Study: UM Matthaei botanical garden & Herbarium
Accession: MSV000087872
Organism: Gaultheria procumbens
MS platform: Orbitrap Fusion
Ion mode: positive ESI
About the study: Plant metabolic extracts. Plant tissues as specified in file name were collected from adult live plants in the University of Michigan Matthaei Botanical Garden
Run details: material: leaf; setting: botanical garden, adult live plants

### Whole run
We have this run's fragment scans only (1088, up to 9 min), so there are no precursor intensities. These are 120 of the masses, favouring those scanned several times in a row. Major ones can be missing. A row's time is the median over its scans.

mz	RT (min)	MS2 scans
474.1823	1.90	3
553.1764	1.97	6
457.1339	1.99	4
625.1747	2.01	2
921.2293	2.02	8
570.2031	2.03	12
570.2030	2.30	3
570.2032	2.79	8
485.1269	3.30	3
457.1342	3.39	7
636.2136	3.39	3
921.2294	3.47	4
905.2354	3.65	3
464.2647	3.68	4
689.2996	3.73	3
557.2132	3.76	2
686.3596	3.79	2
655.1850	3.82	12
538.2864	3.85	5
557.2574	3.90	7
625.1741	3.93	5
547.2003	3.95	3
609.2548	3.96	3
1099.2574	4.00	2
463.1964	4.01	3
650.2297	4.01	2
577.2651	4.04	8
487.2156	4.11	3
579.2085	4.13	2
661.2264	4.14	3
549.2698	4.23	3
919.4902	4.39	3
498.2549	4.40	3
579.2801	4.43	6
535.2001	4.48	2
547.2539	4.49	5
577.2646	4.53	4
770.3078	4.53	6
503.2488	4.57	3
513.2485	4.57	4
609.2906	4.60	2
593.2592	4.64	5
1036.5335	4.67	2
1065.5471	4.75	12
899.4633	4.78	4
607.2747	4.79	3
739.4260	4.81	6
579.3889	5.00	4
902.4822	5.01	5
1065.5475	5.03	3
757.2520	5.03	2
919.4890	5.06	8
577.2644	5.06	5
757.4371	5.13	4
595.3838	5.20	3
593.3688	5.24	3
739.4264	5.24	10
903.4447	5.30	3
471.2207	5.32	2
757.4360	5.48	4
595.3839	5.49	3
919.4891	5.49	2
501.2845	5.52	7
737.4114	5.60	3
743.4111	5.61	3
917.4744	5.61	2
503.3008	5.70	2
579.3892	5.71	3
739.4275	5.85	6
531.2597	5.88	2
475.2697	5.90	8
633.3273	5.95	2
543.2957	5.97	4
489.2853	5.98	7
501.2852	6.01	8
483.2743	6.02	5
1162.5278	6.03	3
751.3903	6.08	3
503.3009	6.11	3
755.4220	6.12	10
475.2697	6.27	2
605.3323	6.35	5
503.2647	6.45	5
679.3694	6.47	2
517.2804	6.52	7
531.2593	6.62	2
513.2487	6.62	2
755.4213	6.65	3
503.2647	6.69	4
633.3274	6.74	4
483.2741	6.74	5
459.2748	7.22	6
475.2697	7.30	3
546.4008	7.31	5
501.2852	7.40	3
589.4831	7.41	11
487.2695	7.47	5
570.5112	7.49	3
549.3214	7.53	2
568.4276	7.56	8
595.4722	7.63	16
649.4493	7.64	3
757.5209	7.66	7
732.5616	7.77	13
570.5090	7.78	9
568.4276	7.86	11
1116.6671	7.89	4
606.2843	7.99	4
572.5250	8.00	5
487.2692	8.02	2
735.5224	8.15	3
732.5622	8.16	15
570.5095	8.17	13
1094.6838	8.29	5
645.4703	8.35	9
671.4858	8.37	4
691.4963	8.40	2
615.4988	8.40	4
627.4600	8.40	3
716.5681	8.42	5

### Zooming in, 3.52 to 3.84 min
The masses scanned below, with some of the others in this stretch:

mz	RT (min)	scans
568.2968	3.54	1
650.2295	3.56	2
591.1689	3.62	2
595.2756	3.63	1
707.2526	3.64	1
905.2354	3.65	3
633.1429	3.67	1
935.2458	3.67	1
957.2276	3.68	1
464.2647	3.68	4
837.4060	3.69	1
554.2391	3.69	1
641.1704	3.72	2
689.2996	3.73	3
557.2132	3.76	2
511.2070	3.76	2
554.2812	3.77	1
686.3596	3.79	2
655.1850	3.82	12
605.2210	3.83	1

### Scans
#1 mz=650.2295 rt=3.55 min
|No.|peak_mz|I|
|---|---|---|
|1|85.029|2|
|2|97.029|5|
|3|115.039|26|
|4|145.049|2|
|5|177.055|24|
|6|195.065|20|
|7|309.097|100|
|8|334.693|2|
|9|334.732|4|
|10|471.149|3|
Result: C27H40NO17+; most likely C27H36O17 as [M+NH4]+. No structure assigned. Confidence 0.91.
Peaks:
  97.029 C5H5O2+
  115.039 C5H7O3+
  177.055 C10H9O3+
  195.065 C10H11O4+
  309.097 C15H17O7+

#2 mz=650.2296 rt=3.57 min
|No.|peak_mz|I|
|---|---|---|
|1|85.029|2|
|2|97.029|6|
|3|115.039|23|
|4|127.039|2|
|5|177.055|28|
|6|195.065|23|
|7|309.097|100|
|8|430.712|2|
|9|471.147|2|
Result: C27H40NO17+; most likely C27H36O17 as [M+NH4]+. No structure assigned. Confidence 0.92.
Peaks:
  97.029 C5H5O2+
  115.039 C5H7O3+
  177.055 C10H9O3+
  195.065 C10H11O4+
  309.097 C15H17O7+

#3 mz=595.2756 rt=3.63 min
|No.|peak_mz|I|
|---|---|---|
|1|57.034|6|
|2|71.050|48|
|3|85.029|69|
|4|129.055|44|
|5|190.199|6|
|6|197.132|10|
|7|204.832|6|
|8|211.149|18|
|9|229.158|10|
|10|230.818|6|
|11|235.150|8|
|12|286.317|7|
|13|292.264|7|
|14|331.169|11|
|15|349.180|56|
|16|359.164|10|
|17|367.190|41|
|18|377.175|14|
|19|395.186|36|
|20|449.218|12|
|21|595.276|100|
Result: C30H43O12+; most likely C30H42O12 as [M+H]+. No structure assigned. Confidence 0.99. Class: Steroids and steroid derivatives.
Peaks:
  57.034 C3H5O+
  71.050 C4H7O+
  85.029 C4H5O2+
  129.055 C6H9O3+
  197.132 C15H17+
  211.149 C16H19+
  229.158 C16H21O+
  367.190 C23H27O4+
  449.218 C24H33O8+
  595.276 precursor

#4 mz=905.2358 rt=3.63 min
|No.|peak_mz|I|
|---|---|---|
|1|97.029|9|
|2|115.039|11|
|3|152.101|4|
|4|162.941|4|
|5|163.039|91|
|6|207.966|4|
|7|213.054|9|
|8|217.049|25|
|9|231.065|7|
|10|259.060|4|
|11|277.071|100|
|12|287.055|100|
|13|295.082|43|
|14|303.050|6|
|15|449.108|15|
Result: The ion is C41H45O23+. Confidence 0.98. Class: Flavonoids.
Peaks:
  97.029 C5H5O2+
  115.039 C5H7O3+
  163.039 C9H7O3+
  213.054 C13H9O3+
  217.049 C12H9O4+
  231.065 C13H11O4+
  277.071 C14H13O6+
  287.055 C15H11O6+
  295.082 C14H15O7+
  303.050 C15H11O7+
  449.108 C21H21O11+

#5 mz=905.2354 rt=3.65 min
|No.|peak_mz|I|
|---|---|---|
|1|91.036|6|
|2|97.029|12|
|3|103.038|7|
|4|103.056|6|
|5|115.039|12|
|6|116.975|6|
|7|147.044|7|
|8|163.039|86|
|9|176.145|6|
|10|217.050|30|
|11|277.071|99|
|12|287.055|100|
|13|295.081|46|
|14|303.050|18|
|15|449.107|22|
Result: The ion is C41H45O23+. Confidence 0.98. Class: Flavonoids.
Peaks:
  97.029 C5H5O2+
  103.038 C4H7O3+
  115.039 C5H7O3+
  147.044 C9H7O2+
  163.039 C9H7O3+
  217.050 C12H9O4+
  277.071 C14H13O6+
  287.055 C15H11O6+
  295.081 C14H15O7+
  303.050 C15H11O7+
  449.107 C21H21O11+

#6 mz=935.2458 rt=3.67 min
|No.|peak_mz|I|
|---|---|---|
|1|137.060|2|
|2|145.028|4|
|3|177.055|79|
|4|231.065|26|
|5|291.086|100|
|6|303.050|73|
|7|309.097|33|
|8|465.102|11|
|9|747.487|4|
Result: C42H47O24+; most likely C42H46O24 as [M+H]+. No structure assigned. Confidence 0.97. Class: Flavonoids.
Peaks:
  177.055 C10H9O3+
  231.065 C13H11O4+
  291.086 C15H15O6+
  303.050 C15H11O7+
  309.097 C15H17O7+
  465.102 C21H21O12+

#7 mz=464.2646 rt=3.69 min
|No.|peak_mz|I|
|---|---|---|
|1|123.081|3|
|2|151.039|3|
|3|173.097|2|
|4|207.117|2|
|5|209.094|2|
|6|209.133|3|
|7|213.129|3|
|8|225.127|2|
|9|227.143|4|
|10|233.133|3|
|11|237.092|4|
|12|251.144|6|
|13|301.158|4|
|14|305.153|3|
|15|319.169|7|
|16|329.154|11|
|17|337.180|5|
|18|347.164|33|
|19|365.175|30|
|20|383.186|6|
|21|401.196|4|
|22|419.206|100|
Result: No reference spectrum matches. Formula candidates: C25H38NO7+ 0.73. Assuming C25H38NO7+: peaks explained: 419.206 C23H31O7+, 383.186 C23H27O5+, 365.175 C23H25O4+, 347.164 C23H23O3+, 337.180 C22H25O3+, 319.169 C22H23O2+, 301.158 C22H21O+, 251.144 C18H19O+, 227.143 C16H19O+. Neutral losses: C2H7N to 419.206.

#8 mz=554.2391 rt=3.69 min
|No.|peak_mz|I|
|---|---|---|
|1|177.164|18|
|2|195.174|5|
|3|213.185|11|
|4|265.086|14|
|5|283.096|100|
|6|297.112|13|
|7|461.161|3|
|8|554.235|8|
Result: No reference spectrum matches. Formula candidates: C30H36NO9+ 0.67. Assuming C30H36NO9+: peaks explained: 297.112 C18H17O4+, 283.096 C17H15O4+, 265.086 C17H13O3+, 213.185 C13H25O2+, 195.174 C13H23O+, 177.164 C13H21+.

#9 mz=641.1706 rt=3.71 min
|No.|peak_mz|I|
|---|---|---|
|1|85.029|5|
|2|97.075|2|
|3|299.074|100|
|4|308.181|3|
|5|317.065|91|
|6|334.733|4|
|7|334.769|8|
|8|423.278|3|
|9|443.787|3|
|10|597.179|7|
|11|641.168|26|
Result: The ion is C28H33O17+. This scan alone may not settle the call.

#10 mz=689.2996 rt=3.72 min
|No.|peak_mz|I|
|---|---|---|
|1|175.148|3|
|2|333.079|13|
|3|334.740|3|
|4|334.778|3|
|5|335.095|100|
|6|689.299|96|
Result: C30H50NaO16+; most likely C30H50O16 as [M+Na]+. No structure assigned. Confidence 0.97.
Peaks:
  333.079 C11H18NaO10+
  335.095 C11H20NaO10+
  689.299 precursor

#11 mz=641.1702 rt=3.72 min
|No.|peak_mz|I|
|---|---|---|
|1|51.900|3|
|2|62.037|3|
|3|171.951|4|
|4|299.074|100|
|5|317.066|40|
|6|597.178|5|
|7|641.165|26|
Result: The ion is C28H33O17+. This scan alone may not settle the call.

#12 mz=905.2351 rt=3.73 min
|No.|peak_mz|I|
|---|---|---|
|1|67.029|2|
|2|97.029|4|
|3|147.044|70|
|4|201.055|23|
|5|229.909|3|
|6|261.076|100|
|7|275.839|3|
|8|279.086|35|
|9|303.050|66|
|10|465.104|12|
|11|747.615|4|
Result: C41H45O23+; most likely C41H44O23 as [M+H]+. No structure assigned. Confidence 0.87. Class: Flavonoids.
Peaks:
  97.029 C5H5O2+
  147.044 C9H7O2+
  201.055 C12H9O3+
  261.076 C14H13O5+
  279.086 C14H15O6+
  303.050 C15H11O7+
  465.104 C21H21O12+
Possible structures for C41H44O23 [M+H]+ (probability):
  Quercetin 3-(2'''-p-coumarylsambubioside)-7-glucoside, O=C(C=Cc1ccc(O)cc1)OC1C(OC2C(Oc3c(-c4ccc(O)c(O)c4)oc4cc(OC5OC(CO)C(O)C(O)C5O)cc(O)c4c3=O)OC(CO)C(O)C2O)OCC(O)C1O 0.06
  O=C(C=Cc1ccc(O)cc1)OCC1(O)COC(OC2C(Oc3c(-c4ccc(O)c(O)c4)oc4cc(OC5OC(CO)C(O)C(O)C5O)cc(O)c4c3=O)OC(CO)C(O)C2O)C1O (in silico) 0.05
  none of these 0.89

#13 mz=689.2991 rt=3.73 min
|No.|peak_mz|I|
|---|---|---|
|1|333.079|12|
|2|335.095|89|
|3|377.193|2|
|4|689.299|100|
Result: C30H50NaO16+; most likely C30H50O16 as [M+Na]+. No structure assigned. Confidence 0.97.
Peaks:
  333.079 C11H18NaO10+
  335.095 C11H20NaO10+
  689.299 precursor

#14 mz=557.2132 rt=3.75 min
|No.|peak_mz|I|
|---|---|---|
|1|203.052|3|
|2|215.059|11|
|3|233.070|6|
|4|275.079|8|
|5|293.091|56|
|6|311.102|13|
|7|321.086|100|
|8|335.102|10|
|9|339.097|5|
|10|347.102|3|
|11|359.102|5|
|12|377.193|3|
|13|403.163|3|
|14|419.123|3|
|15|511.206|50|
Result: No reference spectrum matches. Formula candidates: C28H33N2O10+ 0.64. Top candidate: [M+H]+ of C28H32N2O10. Assuming C28H33N2O10+: assigned ions: 511.206 C27H31N2O8+, 339.097 C18H15N2O5+, 335.102 C19H15N2O4+, 321.086 C18H13N2O4+, 311.102 C17H15N2O4+. Neutral losses: CH2O2 to 511.206.

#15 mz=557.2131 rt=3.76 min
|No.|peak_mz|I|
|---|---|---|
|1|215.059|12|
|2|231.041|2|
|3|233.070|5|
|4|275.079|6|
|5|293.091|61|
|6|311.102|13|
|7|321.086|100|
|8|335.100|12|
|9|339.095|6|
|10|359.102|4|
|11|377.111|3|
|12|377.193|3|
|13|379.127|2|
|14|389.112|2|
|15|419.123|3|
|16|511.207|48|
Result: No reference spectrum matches. Formula candidates: C28H33N2O10+ 0.62. Top candidate: [M+H]+ of C28H32N2O10. Assuming C28H33N2O10+: peaks explained: 511.207 C27H31N2O8+, 321.086 C18H13N2O4+, 311.102 C17H15N2O4+, 293.091 C17H13N2O3+. Neutral losses: CH2O2 to 511.207.

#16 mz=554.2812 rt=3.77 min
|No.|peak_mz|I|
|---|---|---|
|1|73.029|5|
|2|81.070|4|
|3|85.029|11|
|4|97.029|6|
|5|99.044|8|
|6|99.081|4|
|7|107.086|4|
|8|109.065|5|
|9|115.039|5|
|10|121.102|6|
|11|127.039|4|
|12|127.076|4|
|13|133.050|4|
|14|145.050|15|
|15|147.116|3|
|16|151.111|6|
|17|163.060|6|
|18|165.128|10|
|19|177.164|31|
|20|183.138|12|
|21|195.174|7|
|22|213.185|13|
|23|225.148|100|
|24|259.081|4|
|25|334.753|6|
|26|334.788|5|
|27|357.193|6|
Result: C24H44NO13+; most likely C24H40O13 as [M+NH4]+. No structure assigned. Confidence 0.72.
Peaks:
  73.029 C3H5O2+
  85.029 C4H5O2+
  97.029 C5H5O2+
  99.044 C5H7O2+
  99.081 C6H11O+
  107.086 C8H11+
  109.065 C7H9O+
  115.039 C5H7O3+
  121.102 C9H13+
  127.076 C7H11O2+
  133.050 C5H9O4+
  145.050 C6H9O4+
  151.111 C10H15O+
  163.060 C6H11O5+
  165.128 C11H17O+
  177.164 C13H21+
  183.138 C11H19O2+
  195.174 C13H23O+
  213.185 C13H25O2+
  225.148 C13H21O3+
  259.081 C11H15O7+

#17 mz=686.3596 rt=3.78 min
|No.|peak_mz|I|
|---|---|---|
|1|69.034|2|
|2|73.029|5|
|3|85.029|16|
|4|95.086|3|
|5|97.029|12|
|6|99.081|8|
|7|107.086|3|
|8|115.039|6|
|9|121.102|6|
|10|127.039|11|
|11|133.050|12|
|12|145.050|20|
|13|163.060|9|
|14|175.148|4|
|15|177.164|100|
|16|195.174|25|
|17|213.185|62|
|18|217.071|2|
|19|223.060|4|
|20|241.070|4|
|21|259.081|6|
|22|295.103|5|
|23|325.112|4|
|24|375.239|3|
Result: C30H56NO16+; most likely C30H52O16 as [M+NH4]+. No structure assigned. Confidence 0.99. Class: Prenol lipids.
Peaks:
  73.029 C3H5O2+
  85.029 C4H5O2+
  97.029 C5H5O2+
  99.081 C6H11O+
  115.039 C5H7O3+
  121.102 C9H13+
  127.039 C6H7O3+
  133.050 C5H9O4+
  145.050 C6H9O4+
  163.060 C6H11O5+
  177.164 C13H21+
  195.174 C13H23O+
  213.185 C13H25O2+
  241.070 C11H13O6+
  259.081 C11H15O7+
  295.103 C11H19O9+

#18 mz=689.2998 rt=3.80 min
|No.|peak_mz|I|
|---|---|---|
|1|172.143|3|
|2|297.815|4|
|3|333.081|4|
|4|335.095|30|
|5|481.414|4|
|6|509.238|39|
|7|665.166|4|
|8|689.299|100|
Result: Best ion formula, uncertain: C30H50NaO16+. Confidence 0.73.
Peaks:
  335.095 C11H20NaO10+
  509.238 C24H38NaO10+
  689.299 precursor

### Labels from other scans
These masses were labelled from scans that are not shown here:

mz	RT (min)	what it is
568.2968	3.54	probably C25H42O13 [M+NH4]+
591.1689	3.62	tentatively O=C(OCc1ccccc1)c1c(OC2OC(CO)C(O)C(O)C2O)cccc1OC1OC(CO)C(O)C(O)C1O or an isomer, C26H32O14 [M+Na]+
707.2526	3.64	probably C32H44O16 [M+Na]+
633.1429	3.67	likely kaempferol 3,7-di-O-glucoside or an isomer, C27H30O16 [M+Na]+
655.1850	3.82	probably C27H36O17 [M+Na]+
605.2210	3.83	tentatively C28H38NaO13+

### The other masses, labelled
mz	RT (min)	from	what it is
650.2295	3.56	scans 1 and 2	probably C27H36O17 [M+NH4]+
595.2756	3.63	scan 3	probably C30H42O12 [M+H]+
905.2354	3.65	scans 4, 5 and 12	probably C41H44O23 [M+H]+
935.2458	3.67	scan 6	probably C42H46O24 [M+H]+
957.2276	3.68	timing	probably [M+Na]+ of the molecule that gives 935.2458 (C42H46O24)
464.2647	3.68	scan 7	no label
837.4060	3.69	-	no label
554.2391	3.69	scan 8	no label
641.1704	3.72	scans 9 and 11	probably C28H33O17+
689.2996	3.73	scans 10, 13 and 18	probably C30H50O16 [M+Na]+
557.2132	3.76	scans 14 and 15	no label
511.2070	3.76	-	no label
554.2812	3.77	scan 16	probably C24H40O13 [M+NH4]+
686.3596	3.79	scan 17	probably C30H52O16 [M+NH4]+

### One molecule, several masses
- At 3.67 min, 2 masses probably come from one molecule, C42H46O24: 935.2458 [M+H]+ and 957.2276 [M+Na]+.